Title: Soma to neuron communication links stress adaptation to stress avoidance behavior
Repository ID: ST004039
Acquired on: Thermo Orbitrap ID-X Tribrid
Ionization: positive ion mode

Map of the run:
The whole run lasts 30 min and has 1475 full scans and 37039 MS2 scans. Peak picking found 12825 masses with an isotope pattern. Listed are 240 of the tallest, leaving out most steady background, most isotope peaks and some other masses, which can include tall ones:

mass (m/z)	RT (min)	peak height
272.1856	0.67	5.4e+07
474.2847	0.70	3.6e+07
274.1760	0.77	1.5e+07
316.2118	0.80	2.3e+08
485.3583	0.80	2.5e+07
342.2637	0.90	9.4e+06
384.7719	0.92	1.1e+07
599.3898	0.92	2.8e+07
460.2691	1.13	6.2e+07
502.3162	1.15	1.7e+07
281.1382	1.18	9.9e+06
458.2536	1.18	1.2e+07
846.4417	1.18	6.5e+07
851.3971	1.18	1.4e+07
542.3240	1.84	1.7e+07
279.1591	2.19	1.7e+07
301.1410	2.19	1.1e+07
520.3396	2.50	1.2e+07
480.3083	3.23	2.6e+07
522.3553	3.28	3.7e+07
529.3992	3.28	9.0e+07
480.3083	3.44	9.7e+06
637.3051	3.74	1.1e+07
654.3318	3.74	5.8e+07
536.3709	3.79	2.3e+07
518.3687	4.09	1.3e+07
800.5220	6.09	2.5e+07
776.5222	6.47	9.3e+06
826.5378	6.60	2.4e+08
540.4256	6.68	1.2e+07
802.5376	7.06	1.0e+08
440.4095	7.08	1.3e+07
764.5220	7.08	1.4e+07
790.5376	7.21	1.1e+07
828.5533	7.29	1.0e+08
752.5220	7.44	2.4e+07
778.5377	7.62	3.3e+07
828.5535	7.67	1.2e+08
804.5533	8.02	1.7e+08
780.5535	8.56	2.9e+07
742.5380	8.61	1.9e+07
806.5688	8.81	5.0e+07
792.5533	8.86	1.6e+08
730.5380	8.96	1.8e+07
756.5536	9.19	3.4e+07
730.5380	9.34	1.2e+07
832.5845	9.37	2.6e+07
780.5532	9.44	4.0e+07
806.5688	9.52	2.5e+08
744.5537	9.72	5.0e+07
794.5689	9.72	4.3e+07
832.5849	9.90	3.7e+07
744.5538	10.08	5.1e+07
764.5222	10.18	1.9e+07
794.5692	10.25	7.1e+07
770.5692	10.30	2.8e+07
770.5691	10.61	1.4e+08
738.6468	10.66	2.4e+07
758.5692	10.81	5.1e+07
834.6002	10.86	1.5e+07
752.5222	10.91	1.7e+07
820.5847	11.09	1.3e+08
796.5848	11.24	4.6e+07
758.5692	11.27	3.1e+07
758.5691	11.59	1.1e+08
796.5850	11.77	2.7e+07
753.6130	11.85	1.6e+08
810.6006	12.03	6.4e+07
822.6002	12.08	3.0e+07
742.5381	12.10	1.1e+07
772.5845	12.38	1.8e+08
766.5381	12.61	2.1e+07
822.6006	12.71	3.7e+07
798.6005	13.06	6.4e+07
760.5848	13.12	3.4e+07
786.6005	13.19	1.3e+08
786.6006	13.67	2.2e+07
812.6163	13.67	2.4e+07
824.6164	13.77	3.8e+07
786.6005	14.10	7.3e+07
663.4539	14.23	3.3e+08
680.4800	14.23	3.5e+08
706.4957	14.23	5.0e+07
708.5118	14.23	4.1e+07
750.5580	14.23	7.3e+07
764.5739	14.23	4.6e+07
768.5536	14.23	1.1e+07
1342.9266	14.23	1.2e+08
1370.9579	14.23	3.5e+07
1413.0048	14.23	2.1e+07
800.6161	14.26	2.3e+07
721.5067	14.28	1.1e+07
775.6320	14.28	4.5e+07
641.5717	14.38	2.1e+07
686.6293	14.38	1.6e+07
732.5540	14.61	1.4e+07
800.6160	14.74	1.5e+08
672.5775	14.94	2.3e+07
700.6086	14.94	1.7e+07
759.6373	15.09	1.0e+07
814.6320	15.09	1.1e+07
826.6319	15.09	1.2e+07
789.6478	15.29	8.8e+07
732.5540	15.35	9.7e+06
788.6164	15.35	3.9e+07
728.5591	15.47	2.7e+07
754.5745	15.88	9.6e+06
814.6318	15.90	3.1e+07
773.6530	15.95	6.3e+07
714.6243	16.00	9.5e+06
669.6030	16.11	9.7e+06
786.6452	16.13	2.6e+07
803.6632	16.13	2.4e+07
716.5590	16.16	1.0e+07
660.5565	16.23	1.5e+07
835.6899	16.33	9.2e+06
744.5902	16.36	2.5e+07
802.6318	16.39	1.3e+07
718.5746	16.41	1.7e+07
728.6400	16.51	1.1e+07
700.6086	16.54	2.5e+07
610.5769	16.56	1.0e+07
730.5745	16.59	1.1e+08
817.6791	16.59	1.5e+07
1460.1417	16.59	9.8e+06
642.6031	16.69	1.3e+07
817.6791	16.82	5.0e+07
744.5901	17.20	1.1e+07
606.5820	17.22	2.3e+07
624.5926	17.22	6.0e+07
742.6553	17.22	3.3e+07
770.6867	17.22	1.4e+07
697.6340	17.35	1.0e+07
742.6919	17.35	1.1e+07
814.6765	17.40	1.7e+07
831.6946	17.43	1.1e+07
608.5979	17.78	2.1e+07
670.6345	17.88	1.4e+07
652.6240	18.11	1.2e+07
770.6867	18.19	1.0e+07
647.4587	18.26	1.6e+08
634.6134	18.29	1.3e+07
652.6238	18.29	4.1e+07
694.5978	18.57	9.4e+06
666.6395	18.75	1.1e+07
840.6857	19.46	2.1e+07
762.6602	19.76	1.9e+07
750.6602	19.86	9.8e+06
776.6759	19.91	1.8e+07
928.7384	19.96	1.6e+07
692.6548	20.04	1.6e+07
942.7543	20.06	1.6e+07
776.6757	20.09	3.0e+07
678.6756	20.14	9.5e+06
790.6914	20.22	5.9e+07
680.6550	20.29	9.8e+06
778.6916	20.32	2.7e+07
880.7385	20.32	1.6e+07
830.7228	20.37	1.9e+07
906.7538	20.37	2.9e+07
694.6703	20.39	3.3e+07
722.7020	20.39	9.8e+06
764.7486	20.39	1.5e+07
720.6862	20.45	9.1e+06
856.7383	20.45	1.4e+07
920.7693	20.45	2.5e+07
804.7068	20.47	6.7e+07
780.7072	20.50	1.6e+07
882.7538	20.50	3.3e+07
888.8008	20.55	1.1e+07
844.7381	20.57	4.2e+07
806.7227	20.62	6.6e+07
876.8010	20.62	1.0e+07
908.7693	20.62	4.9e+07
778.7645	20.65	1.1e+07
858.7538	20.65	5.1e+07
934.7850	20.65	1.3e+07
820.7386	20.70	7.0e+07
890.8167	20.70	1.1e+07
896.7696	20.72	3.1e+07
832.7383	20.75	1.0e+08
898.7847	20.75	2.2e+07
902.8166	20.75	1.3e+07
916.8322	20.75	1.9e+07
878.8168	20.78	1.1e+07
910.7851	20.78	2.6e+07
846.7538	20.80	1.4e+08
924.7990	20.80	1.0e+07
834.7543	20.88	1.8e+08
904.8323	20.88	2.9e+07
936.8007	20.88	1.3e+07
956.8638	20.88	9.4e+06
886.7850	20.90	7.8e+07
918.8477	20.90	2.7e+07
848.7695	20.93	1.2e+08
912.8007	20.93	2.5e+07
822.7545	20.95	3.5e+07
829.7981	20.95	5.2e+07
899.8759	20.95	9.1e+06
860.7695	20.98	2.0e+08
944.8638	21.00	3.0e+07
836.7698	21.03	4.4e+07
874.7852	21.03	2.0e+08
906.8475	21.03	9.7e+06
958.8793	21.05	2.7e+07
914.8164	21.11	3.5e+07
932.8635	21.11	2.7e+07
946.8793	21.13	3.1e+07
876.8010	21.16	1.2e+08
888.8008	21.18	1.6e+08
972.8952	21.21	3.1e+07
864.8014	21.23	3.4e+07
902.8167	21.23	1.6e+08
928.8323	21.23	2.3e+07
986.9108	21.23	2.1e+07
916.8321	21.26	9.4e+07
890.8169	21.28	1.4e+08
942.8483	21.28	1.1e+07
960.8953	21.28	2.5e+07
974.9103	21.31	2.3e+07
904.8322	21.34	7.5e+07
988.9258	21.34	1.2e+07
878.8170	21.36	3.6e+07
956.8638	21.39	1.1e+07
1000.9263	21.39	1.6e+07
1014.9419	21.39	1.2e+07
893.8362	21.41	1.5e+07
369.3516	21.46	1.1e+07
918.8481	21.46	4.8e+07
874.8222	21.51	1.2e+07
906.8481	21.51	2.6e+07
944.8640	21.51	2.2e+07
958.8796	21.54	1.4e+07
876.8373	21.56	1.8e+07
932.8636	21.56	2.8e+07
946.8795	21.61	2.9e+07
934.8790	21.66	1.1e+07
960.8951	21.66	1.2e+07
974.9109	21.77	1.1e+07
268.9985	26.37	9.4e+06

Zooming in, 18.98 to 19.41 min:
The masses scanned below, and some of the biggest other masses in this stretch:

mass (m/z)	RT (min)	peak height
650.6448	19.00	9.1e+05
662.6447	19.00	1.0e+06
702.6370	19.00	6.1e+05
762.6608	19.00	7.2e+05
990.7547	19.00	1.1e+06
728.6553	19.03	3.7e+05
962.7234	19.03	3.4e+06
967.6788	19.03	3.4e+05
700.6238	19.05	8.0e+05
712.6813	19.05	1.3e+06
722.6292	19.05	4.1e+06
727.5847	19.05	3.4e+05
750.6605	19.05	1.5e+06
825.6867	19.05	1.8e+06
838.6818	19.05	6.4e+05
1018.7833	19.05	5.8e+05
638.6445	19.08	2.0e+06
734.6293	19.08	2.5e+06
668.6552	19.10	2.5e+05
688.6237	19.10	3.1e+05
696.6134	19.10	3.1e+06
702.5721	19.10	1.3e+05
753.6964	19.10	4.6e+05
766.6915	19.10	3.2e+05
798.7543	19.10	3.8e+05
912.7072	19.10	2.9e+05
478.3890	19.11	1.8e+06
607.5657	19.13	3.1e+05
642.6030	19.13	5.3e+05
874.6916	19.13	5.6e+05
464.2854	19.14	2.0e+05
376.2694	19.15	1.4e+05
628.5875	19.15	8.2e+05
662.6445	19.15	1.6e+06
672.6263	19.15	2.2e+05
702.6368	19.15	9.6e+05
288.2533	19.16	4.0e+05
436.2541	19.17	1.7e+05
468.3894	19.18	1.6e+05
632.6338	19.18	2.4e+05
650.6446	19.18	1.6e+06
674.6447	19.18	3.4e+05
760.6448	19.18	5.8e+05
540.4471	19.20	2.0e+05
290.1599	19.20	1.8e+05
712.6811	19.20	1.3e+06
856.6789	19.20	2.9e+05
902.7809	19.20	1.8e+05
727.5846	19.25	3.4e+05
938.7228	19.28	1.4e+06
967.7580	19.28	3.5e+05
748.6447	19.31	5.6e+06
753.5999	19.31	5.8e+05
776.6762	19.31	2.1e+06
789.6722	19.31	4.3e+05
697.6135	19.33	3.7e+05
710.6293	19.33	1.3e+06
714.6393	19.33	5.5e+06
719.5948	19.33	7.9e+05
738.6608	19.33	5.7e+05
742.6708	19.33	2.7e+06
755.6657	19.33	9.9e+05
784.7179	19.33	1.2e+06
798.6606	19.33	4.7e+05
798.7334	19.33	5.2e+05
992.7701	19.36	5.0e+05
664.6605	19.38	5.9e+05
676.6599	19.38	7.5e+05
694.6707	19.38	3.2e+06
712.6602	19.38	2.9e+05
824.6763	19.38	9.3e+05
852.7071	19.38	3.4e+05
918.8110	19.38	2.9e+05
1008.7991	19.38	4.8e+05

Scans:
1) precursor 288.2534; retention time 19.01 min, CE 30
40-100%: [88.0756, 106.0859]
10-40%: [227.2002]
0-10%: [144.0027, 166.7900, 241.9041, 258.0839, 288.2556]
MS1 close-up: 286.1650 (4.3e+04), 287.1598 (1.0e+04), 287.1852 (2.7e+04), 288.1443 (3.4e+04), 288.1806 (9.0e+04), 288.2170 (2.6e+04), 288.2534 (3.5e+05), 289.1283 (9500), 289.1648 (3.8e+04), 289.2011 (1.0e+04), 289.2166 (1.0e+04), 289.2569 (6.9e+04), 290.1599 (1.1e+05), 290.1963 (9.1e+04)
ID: Lauryl diethanolamide, CCCCCCCCCCCC(=O)N(CCO)CCO or a close isomer (C16H33NO3, [M+H]+). Confidence 0.97. Likely class: Fatty Acyls.
Peak formulas, by exact mass:
- 88.0756 C4H10NO+
- 106.0859 C4H12NO2+
- 227.2002 C14H27O2+
- 288.2556 C16H34NO3+ (precursor)
Candidates for C16H33NO3 [M+H]+, with the chance of each:
- Lauryl diethanolamide, CCCCCCCCCCCC(=O)N(CCO)CCO, p=16%
- not listed, p=84%

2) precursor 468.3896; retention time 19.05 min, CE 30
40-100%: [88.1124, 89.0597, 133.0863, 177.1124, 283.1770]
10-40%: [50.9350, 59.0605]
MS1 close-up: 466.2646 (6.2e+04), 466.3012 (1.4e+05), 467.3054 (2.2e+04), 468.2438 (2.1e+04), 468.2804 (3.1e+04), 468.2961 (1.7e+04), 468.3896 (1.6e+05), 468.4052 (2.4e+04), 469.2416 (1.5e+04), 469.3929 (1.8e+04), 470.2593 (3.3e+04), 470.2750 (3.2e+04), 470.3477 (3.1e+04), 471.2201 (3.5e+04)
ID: The ion is C24H54NO7+. Confidence 0.98. Likely class: Organooxygen compounds.

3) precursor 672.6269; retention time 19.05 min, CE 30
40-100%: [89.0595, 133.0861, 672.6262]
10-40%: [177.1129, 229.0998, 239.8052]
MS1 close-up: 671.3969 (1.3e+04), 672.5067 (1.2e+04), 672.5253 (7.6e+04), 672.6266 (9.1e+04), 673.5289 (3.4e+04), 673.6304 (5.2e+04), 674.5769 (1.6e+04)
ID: [M+Na]+ of Cer 42:1;O2, C42H83NO3. Another ion of the same compound would help confirm this. Confidence 0.90.

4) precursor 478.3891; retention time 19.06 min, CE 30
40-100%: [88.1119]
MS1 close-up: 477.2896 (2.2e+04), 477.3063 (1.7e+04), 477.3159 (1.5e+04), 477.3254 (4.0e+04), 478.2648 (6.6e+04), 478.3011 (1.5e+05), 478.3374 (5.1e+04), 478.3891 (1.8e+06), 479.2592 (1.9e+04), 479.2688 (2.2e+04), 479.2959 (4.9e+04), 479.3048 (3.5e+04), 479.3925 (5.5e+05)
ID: The ion is C29H52NO4+. Confidence 0.97.
Peak formulas, by exact mass:
- 88.1119 C5H14N+

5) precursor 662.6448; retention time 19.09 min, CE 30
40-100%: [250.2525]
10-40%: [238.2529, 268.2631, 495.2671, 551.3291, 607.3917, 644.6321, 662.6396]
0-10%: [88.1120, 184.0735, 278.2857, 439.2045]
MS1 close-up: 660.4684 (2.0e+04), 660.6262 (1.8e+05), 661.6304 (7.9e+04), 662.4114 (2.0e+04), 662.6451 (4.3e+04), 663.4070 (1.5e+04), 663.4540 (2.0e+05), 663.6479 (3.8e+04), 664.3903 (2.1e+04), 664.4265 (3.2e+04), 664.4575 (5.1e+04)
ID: Ion C43H84NO3+, likely [M+H]+ of C43H83NO3; structure open. Confidence 0.97.
Peak formulas, by exact mass:
- 88.1120 C5H14N+
- 238.2529 C16H32N+
- 250.2525 C17H32N+
- 268.2631 C17H34NO+
- 644.6321 C43H82NO2+
- 662.6396 C43H84NO3+ (precursor)

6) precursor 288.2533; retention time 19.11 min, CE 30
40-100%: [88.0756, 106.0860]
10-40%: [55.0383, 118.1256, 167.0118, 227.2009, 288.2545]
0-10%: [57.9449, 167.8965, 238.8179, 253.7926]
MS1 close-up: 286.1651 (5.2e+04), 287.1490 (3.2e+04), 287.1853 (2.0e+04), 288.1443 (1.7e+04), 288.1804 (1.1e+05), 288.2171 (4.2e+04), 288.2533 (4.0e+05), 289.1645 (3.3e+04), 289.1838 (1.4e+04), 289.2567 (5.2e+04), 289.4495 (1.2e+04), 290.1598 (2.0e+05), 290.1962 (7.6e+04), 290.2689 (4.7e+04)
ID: Lauryl diethanolamide, CCCCCCCCCCCC(=O)N(CCO)CCO or a close isomer (C16H33NO3, [M+H]+). Confidence 0.96.
Peak formulas, by exact mass:
- 88.0756 C4H10NO+
- 106.0860 C4H12NO2+
- 227.2009 C14H27O2+
- 288.2545 C16H34NO3+ (precursor)
Candidates for C16H33NO3 [M+H]+, with the chance of each:
- Lauryl diethanolamide, CCCCCCCCCCCC(=O)N(CCO)CCO, p=15%
- not listed, p=85%

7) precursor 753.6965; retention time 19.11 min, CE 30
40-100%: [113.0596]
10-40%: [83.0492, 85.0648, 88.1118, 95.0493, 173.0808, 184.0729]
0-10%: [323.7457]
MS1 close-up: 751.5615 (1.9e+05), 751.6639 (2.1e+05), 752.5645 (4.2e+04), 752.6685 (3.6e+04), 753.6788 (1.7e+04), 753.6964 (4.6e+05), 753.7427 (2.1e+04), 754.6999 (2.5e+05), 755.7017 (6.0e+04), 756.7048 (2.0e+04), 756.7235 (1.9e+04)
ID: Best formula C47H92O6 as [M+H]+; not identified further.
Peak formulas, by exact mass:
- 83.0492 C5H7O+
- 85.0648 C5H9O+
- 95.0493 C6H7O+
- 113.0596 C6H9O2+
- 173.0808 C8H13O4+

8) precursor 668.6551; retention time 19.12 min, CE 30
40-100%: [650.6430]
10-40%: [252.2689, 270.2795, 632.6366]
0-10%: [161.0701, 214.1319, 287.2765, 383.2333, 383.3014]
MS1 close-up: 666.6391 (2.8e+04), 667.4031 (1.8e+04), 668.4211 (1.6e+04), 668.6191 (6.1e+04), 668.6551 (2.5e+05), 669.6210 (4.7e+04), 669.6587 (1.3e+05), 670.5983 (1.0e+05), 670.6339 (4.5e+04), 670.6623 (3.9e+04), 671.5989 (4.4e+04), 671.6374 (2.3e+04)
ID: Ion C42H86NO4+, likely [M+H]+ of C42H85NO4; structure open. Confidence 0.96.
Peak formulas, by exact mass:
- 252.2689 C17H34N+
- 270.2795 C17H36NO+
- 650.6430 C42H84NO3+

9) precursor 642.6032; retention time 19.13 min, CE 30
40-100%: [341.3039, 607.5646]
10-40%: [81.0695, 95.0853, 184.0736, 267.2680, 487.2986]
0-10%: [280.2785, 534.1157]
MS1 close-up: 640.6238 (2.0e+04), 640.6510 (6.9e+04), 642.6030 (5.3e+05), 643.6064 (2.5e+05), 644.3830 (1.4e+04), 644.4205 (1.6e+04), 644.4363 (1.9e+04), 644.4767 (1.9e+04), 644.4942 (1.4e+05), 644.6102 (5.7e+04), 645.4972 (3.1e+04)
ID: DG 18:0_18:0, C39H76O5, [M+NH4]+; diacylglycerol by its class-specific fragments.
Peak formulas, by exact mass:
- 81.0695 C6H9+
- 95.0853 C7H11+
- 267.2680 C18H35O+
- 341.3039 C21H41O3+
- 607.5646 C39H75O4+

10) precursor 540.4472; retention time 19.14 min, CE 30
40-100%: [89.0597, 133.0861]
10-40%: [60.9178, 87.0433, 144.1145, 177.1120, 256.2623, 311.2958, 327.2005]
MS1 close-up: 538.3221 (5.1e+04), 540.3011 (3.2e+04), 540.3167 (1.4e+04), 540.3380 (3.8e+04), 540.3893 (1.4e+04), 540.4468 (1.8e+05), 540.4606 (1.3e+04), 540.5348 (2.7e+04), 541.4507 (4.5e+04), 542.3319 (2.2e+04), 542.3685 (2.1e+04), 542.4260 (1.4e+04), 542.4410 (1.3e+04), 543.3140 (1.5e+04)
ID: The ion is C28H62NO8+. Confidence 0.98.
Peak formulas, by exact mass:
- 87.0433 C4H7O2+
- 256.2623 C16H34NO+
- 327.2005 C14H31O8+

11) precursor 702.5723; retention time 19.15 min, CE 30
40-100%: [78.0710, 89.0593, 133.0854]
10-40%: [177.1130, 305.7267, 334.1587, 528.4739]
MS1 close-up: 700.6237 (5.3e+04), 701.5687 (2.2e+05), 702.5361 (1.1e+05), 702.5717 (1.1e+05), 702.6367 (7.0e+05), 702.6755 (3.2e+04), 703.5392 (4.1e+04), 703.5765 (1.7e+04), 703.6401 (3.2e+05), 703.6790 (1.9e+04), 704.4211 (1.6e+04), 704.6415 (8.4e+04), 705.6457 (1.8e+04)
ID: By mass alone: 133.0854 C6H13O3+, 89.0593 C4H9O2+. No confident formula. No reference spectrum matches. The spectrum may be mixed.

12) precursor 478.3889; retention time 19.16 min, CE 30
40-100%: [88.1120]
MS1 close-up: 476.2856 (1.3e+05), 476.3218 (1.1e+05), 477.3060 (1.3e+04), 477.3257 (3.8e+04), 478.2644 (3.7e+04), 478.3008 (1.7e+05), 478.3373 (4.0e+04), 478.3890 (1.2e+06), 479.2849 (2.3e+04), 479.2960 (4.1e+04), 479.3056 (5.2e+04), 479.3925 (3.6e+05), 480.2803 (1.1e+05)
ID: The ion is C29H52NO4+. Confidence 0.97.
Peak formulas, by exact mass:
- 88.1120 C5H14N+

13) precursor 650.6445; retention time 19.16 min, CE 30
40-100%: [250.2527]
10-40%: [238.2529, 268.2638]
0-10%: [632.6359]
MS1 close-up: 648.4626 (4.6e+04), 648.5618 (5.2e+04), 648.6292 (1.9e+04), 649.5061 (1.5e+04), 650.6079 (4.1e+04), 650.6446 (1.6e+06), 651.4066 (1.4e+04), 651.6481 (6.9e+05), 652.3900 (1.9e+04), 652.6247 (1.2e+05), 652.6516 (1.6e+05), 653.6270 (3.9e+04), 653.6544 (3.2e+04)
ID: Elutes with scan 3, and together they fit one molecule, C42H83NO3, as [M+Na]+ there and [M+H]+ here. That would make the ion C42H84NO3+.
Peak formulas, by exact mass:
- 238.2529 C16H32N+
- 250.2527 C17H32N+
- 268.2638 C17H34NO+

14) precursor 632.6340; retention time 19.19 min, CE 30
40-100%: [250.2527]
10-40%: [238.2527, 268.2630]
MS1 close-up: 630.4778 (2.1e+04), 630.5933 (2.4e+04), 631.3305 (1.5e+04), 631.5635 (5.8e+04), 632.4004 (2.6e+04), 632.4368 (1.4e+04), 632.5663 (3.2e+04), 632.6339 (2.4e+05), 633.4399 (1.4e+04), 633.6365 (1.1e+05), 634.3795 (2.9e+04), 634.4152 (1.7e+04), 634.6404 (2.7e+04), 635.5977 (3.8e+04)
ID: The ion is C42H82NO2+. Confidence 1.00.
Peak formulas, by exact mass:
- 238.2527 C16H32N+
- 250.2527 C17H32N+
- 268.2630 C17H34NO+

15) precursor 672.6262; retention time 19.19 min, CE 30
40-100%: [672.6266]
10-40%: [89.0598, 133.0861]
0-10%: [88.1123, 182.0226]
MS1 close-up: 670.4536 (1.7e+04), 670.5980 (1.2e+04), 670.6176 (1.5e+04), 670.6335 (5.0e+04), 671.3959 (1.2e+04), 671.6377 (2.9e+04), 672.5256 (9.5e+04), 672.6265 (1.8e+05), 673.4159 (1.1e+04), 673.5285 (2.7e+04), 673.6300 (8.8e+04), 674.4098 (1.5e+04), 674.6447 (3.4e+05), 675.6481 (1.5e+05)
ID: [M+Na]+ of Cer 42:1;O2, C42H83NO3. Another ion of the same compound would help confirm this. Confidence 0.90.
Peak formulas, by exact mass:
- 88.1123 C5H14N+
- 672.6266 C42H83NNaO3+ (precursor)

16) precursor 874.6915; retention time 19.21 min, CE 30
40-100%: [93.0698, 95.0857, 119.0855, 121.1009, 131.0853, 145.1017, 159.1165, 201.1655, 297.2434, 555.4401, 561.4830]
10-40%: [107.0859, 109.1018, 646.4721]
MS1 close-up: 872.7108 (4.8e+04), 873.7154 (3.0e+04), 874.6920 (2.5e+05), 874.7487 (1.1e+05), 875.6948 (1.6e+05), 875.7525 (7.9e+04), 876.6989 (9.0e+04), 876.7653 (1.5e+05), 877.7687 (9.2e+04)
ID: Ion C56H92NO6+, likely [M+NH4]+ of C56H88O6; structure open. Confidence 1.00. Likely class: Glycerolipids.
Peak formulas, by exact mass:
- 93.0698 C7H9+
- 95.0857 C7H11+
- 107.0859 C8H11+
- 109.1018 C8H13+
- 119.0855 C9H11+
- 121.1009 C9H13+
- 131.0853 C10H11+
- 145.1017 C11H13+
- 159.1165 C12H15+
- 555.4401 C36H59O4+

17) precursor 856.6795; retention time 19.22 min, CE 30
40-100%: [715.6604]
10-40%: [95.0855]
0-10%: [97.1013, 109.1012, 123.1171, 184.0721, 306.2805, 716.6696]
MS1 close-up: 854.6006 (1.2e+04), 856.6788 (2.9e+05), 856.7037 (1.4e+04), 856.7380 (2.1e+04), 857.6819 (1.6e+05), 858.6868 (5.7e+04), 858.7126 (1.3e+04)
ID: Lipid: PE 44:2 (C49H94NO8P, [M+H]+).
Peak formulas, by exact mass:
- 95.0855 C7H11+
- 97.1013 C7H13+
- 109.1012 C8H13+
- 123.1171 C9H15+
- 715.6604 C47H87O4+

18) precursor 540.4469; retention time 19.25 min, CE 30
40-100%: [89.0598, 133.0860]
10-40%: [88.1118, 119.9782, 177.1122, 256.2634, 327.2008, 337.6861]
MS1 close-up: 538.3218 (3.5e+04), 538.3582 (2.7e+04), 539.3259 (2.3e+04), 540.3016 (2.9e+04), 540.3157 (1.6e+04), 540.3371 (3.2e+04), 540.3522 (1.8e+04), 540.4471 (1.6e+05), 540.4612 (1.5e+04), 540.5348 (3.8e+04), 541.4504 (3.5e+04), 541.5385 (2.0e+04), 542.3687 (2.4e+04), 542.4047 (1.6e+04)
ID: The ion is C28H62NO8+. Confidence 0.98.
Peak formulas, by exact mass:
- 256.2634 C16H34NO+
- 327.2008 C14H31O8+

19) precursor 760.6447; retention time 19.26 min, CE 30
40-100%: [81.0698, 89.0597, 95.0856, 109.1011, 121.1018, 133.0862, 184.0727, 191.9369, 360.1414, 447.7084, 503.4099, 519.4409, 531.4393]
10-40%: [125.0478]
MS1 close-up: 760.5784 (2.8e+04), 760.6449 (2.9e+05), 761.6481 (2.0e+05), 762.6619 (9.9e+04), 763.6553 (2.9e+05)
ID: Precursor ion composition C47H86NO6+; no structure assigned.
Peak formulas, by exact mass:
- 81.0698 C6H9+
- 95.0856 C7H11+
- 109.1011 C8H13+
- 121.1018 C9H13+
- 125.0478 C6H7NO2+•
- 503.4099 C32H55O4+
- 519.4409 C33H59O4+
- 531.4393 C34H59O4+

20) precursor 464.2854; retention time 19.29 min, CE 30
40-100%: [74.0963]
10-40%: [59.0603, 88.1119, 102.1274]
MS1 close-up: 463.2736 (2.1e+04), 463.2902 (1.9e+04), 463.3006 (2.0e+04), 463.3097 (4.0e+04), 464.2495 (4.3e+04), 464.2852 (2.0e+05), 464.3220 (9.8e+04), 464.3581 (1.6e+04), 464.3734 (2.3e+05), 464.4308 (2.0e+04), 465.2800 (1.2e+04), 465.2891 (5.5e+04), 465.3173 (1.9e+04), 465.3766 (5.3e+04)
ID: Ion formula probably C22H42NO9+. Another ion of the same compound would help confirm this. Confidence 0.53. The spectrum may be mixed.
Peak formulas, by exact mass:
- 74.0963 C4H12N+
- 88.1119 C5H14N+
- 102.1274 C6H16N+

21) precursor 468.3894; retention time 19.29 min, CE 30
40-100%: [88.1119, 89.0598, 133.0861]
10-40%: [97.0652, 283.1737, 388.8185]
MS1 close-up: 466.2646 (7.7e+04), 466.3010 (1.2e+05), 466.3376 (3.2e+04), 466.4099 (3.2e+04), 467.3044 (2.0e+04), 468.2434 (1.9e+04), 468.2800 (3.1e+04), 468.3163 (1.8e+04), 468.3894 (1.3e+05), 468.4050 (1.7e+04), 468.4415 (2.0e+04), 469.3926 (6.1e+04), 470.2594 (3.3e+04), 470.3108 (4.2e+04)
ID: Ion formula probably C24H54NO7+. Confidence 0.77. Likely class: Organooxygen compounds.
Peak formulas, by exact mass:
- 97.0652 C6H9O+
- 283.1737 C12H27O7+

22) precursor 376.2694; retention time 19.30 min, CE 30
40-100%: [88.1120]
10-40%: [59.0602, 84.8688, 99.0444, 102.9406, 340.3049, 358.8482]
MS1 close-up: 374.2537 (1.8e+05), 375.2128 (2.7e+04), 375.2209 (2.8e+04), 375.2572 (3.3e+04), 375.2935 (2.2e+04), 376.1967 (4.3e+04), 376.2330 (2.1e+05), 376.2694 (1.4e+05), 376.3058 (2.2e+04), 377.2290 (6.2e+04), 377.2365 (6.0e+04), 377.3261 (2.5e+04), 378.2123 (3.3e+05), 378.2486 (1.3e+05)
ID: Ion formula probably C19H38NO6+. This scan alone may not settle the call. Confidence 0.88. The spectrum may be mixed.
Peak formulas, by exact mass:
- 88.1120 C5H14N+
- 99.0444 C5H7O2+

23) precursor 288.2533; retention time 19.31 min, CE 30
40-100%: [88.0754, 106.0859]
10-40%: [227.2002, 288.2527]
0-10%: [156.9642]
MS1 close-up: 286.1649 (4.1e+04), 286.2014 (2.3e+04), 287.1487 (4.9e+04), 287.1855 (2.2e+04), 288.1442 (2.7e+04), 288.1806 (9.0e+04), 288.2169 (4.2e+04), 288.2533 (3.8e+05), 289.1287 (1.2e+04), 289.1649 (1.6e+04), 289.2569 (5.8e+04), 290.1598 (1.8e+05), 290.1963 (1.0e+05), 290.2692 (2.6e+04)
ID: Lauryl diethanolamide, CCCCCCCCCCCC(=O)N(CCO)CCO or a close isomer (C16H33NO3, [M+H]+). Confidence 0.99.
Peak formulas, by exact mass:
- 88.0754 C4H10NO+
- 106.0859 C4H12NO2+
- 227.2002 C14H27O2+
- 288.2527 C16H34NO3+ (precursor)
Candidates for C16H33NO3 [M+H]+, with the chance of each:
- Lauryl diethanolamide, CCCCCCCCCCCC(=O)N(CCO)CCO, p=16%
- not listed, p=84%

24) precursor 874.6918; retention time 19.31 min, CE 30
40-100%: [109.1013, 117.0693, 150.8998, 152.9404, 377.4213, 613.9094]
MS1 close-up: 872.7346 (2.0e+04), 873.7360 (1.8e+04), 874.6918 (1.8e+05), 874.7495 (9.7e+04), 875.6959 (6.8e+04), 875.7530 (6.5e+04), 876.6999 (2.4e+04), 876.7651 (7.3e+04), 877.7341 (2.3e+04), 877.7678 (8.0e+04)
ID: Ion formula probably C56H92NO6+. Some main peaks are unassigned, so the spectrum may be mixed.

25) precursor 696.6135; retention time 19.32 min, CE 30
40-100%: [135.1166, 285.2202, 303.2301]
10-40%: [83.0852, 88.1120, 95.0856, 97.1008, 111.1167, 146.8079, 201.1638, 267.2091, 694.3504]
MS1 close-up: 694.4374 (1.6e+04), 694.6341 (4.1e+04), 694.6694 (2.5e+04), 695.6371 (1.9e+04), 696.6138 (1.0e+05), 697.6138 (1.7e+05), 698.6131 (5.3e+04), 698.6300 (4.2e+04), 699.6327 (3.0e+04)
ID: By mass alone: 135.1166 C10H15+, 111.1167 C8H15+, 97.1008 C7H13+, 95.0856 C7H11+, 88.1120 C5H14N+, 83.0852 C6H11+. No confident formula. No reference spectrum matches.

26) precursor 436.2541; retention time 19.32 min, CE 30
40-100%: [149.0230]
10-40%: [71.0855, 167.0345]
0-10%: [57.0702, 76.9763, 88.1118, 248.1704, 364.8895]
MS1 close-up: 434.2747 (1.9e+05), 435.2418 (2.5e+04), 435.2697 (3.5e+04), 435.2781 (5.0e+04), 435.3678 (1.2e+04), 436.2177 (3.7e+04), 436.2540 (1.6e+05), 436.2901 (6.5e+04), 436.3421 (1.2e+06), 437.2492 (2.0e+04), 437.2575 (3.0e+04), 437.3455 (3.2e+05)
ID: By mass alone: 88.1118 C5H14N+, 71.0855 C5H11+, 57.0702 C4H9+. No confident formula. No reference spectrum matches. The spectrum may be mixed.

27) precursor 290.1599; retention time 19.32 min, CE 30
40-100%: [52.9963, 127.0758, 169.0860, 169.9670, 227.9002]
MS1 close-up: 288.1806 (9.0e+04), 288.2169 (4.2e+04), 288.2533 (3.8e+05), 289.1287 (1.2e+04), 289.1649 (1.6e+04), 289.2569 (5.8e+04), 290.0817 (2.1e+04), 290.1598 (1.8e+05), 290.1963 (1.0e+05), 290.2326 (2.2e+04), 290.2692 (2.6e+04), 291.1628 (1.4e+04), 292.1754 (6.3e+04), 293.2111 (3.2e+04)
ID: Ion formula probably C13H24NO6+. Confidence 0.54.
Peak formulas, by exact mass:
- 127.0758 C7H11O2+
- 169.0860 C9H13O3+
Candidates for C13H23NO6 [M+H]+, with the chance of each:
- diethyl 2-[(2S)-4-methyl-1-nitropentan-2-yl]propanedioate, CCOC(=O)C(C(=O)OCC)C(CC(C)C)C[N+](=O)[O-], p=18%
- not listed, p=82%

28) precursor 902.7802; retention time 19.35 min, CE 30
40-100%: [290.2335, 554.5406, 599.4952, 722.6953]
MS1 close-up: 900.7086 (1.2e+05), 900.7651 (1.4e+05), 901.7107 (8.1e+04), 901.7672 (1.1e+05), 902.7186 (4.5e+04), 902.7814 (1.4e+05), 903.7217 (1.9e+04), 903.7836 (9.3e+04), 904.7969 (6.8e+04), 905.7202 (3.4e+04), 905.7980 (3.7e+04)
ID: The ion is C56H104NO7+. This scan alone may not settle the call.

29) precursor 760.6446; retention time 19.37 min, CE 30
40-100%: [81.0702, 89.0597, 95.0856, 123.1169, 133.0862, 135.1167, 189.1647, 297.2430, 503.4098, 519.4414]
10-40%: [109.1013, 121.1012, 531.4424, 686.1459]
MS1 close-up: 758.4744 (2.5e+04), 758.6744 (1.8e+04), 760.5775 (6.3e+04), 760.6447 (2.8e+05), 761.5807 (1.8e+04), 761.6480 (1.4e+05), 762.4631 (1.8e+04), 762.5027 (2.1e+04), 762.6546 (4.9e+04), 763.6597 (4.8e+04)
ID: Ion formula probably C47H86NO6+.
Peak formulas, by exact mass:
- 81.0702 C6H9+
- 95.0856 C7H11+
- 109.1013 C8H13+
- 121.1012 C9H13+
- 123.1169 C9H15+
- 135.1167 C10H15+
- 503.4098 C32H55O4+
- 519.4414 C33H59O4+

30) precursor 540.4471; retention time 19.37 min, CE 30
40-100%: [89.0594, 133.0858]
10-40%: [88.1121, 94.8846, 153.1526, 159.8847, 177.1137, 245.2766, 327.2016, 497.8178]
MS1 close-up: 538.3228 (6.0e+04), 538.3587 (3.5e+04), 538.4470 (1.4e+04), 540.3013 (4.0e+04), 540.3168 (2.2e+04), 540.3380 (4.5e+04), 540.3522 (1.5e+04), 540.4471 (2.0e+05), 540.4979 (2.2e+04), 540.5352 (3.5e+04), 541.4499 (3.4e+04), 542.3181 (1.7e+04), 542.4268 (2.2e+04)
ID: The ion is C28H62NO8+. Confidence 0.98.
Peak formulas, by exact mass:
- 327.2016 C14H31O8+

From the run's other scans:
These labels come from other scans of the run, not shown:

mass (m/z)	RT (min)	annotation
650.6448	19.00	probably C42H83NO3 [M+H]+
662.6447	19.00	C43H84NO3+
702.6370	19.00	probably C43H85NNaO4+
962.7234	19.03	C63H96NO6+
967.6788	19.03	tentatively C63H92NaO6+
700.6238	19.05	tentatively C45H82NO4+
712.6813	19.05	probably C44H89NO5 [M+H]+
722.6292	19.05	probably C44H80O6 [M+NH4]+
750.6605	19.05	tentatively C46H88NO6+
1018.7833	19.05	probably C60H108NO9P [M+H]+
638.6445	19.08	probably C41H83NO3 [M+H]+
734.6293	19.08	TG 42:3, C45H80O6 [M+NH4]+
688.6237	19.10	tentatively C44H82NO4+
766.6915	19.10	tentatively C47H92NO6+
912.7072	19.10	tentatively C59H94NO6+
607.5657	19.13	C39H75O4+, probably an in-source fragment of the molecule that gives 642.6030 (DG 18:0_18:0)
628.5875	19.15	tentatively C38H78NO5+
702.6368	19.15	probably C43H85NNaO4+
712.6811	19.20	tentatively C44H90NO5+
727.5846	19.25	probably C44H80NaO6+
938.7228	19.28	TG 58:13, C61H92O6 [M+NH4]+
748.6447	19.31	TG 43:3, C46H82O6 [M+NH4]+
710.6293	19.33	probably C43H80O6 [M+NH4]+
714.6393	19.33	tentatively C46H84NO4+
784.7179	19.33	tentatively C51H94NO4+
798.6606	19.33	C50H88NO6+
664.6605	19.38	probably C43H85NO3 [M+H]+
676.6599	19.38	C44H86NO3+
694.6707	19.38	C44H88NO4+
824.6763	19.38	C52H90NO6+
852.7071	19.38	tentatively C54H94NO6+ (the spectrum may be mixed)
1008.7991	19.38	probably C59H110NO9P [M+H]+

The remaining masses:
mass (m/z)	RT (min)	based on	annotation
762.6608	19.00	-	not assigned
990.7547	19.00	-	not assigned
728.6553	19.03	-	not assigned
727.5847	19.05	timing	probably [M+Na]+ of the molecule that gives 722.6292 (C44H80O6)
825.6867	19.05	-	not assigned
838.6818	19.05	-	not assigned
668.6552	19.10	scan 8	probably C42H85NO4 [M+H]+
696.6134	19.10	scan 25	not assigned
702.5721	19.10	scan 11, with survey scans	probably an isotope peak of 701.5688
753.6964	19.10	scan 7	probably C47H92O6 [M+H]+
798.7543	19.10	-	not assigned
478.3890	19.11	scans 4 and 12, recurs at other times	C29H52NO4+ (perhaps background, or a peak's tail)
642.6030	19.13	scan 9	DG 18:0_18:0, C39H76O5 [M+NH4]+
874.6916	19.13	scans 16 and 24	probably C56H88O6 [M+NH4]+
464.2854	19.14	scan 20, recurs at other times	tentatively C22H42NO9+ (the spectrum may be mixed) (perhaps background, or a peak's tail)
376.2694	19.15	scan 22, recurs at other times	tentatively C19H38NO6+ (the spectrum may be mixed) (perhaps background, or a peak's tail)
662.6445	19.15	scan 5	probably C43H83NO3 [M+H]+
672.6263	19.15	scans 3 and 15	likely Cer 42:1;O2, C42H83NO3 [M+Na]+
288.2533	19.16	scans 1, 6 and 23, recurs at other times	Lauryl diethanolamide or an isomer, C16H33NO3 [M+H]+, usually a lab contaminant (perhaps background, or a peak's tail)
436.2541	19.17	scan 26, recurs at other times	not assigned (perhaps background, or a peak's tail)
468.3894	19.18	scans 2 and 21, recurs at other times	C24H54NO7+ (perhaps background, or a peak's tail)
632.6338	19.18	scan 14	C42H82NO2+
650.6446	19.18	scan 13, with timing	probably [M+H]+ of the molecule that gives 672.6263 (likely Cer 42:1;O2)
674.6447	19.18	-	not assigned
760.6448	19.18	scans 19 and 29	C47H86NO6+
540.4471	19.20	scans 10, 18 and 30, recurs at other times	C28H62NO8+ (perhaps background, or a peak's tail)
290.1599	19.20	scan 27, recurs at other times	tentatively C13H24NO6+ (perhaps background, or a peak's tail)
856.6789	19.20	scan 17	PE 44:2, C49H94NO8P [M+H]+
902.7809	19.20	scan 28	probably C56H104NO7+
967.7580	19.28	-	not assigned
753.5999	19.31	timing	probably [M+Na]+ of the molecule that gives 748.6447 (TG 43:3)
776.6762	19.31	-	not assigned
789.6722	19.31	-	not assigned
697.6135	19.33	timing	probably [M+H]+ of the molecule that gives 714.6393 (tentatively C46H80O4)
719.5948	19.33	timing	probably [M+Na]+ of the molecule that gives 714.6393 (tentatively C46H80O4)
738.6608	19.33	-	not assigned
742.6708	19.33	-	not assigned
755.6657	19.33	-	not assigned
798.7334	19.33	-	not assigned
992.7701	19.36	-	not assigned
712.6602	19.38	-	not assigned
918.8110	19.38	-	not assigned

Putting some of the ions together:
- At 19.05 min, 2 masses probably come from one molecule, C44H80O6: 722.6292 [M+NH4]+ and 727.5847 [M+Na]+.
- At 19.13 min, 2 masses probably come from one molecule, DG 18:0_18:0 (C39H76O5): 642.6030 [M+NH4]+ and 607.5657 fragment.
- At 19.15 min, 2 masses probably come from one molecule, likely Cer 42:1;O2 (C42H83NO3): 672.6263 [M+Na]+ and 650.6446 [M+H]+.
- At 19.31 min, 2 masses probably come from one molecule, TG 43:3 (C46H82O6): 748.6447 [M+NH4]+ and 753.5999 [M+Na]+.
- At 19.33 min, 3 masses probably come from one molecule, C46H80O4: 714.6393 [M+NH4]+, 697.6135 [M+H]+ and 719.5948 [M+Na]+.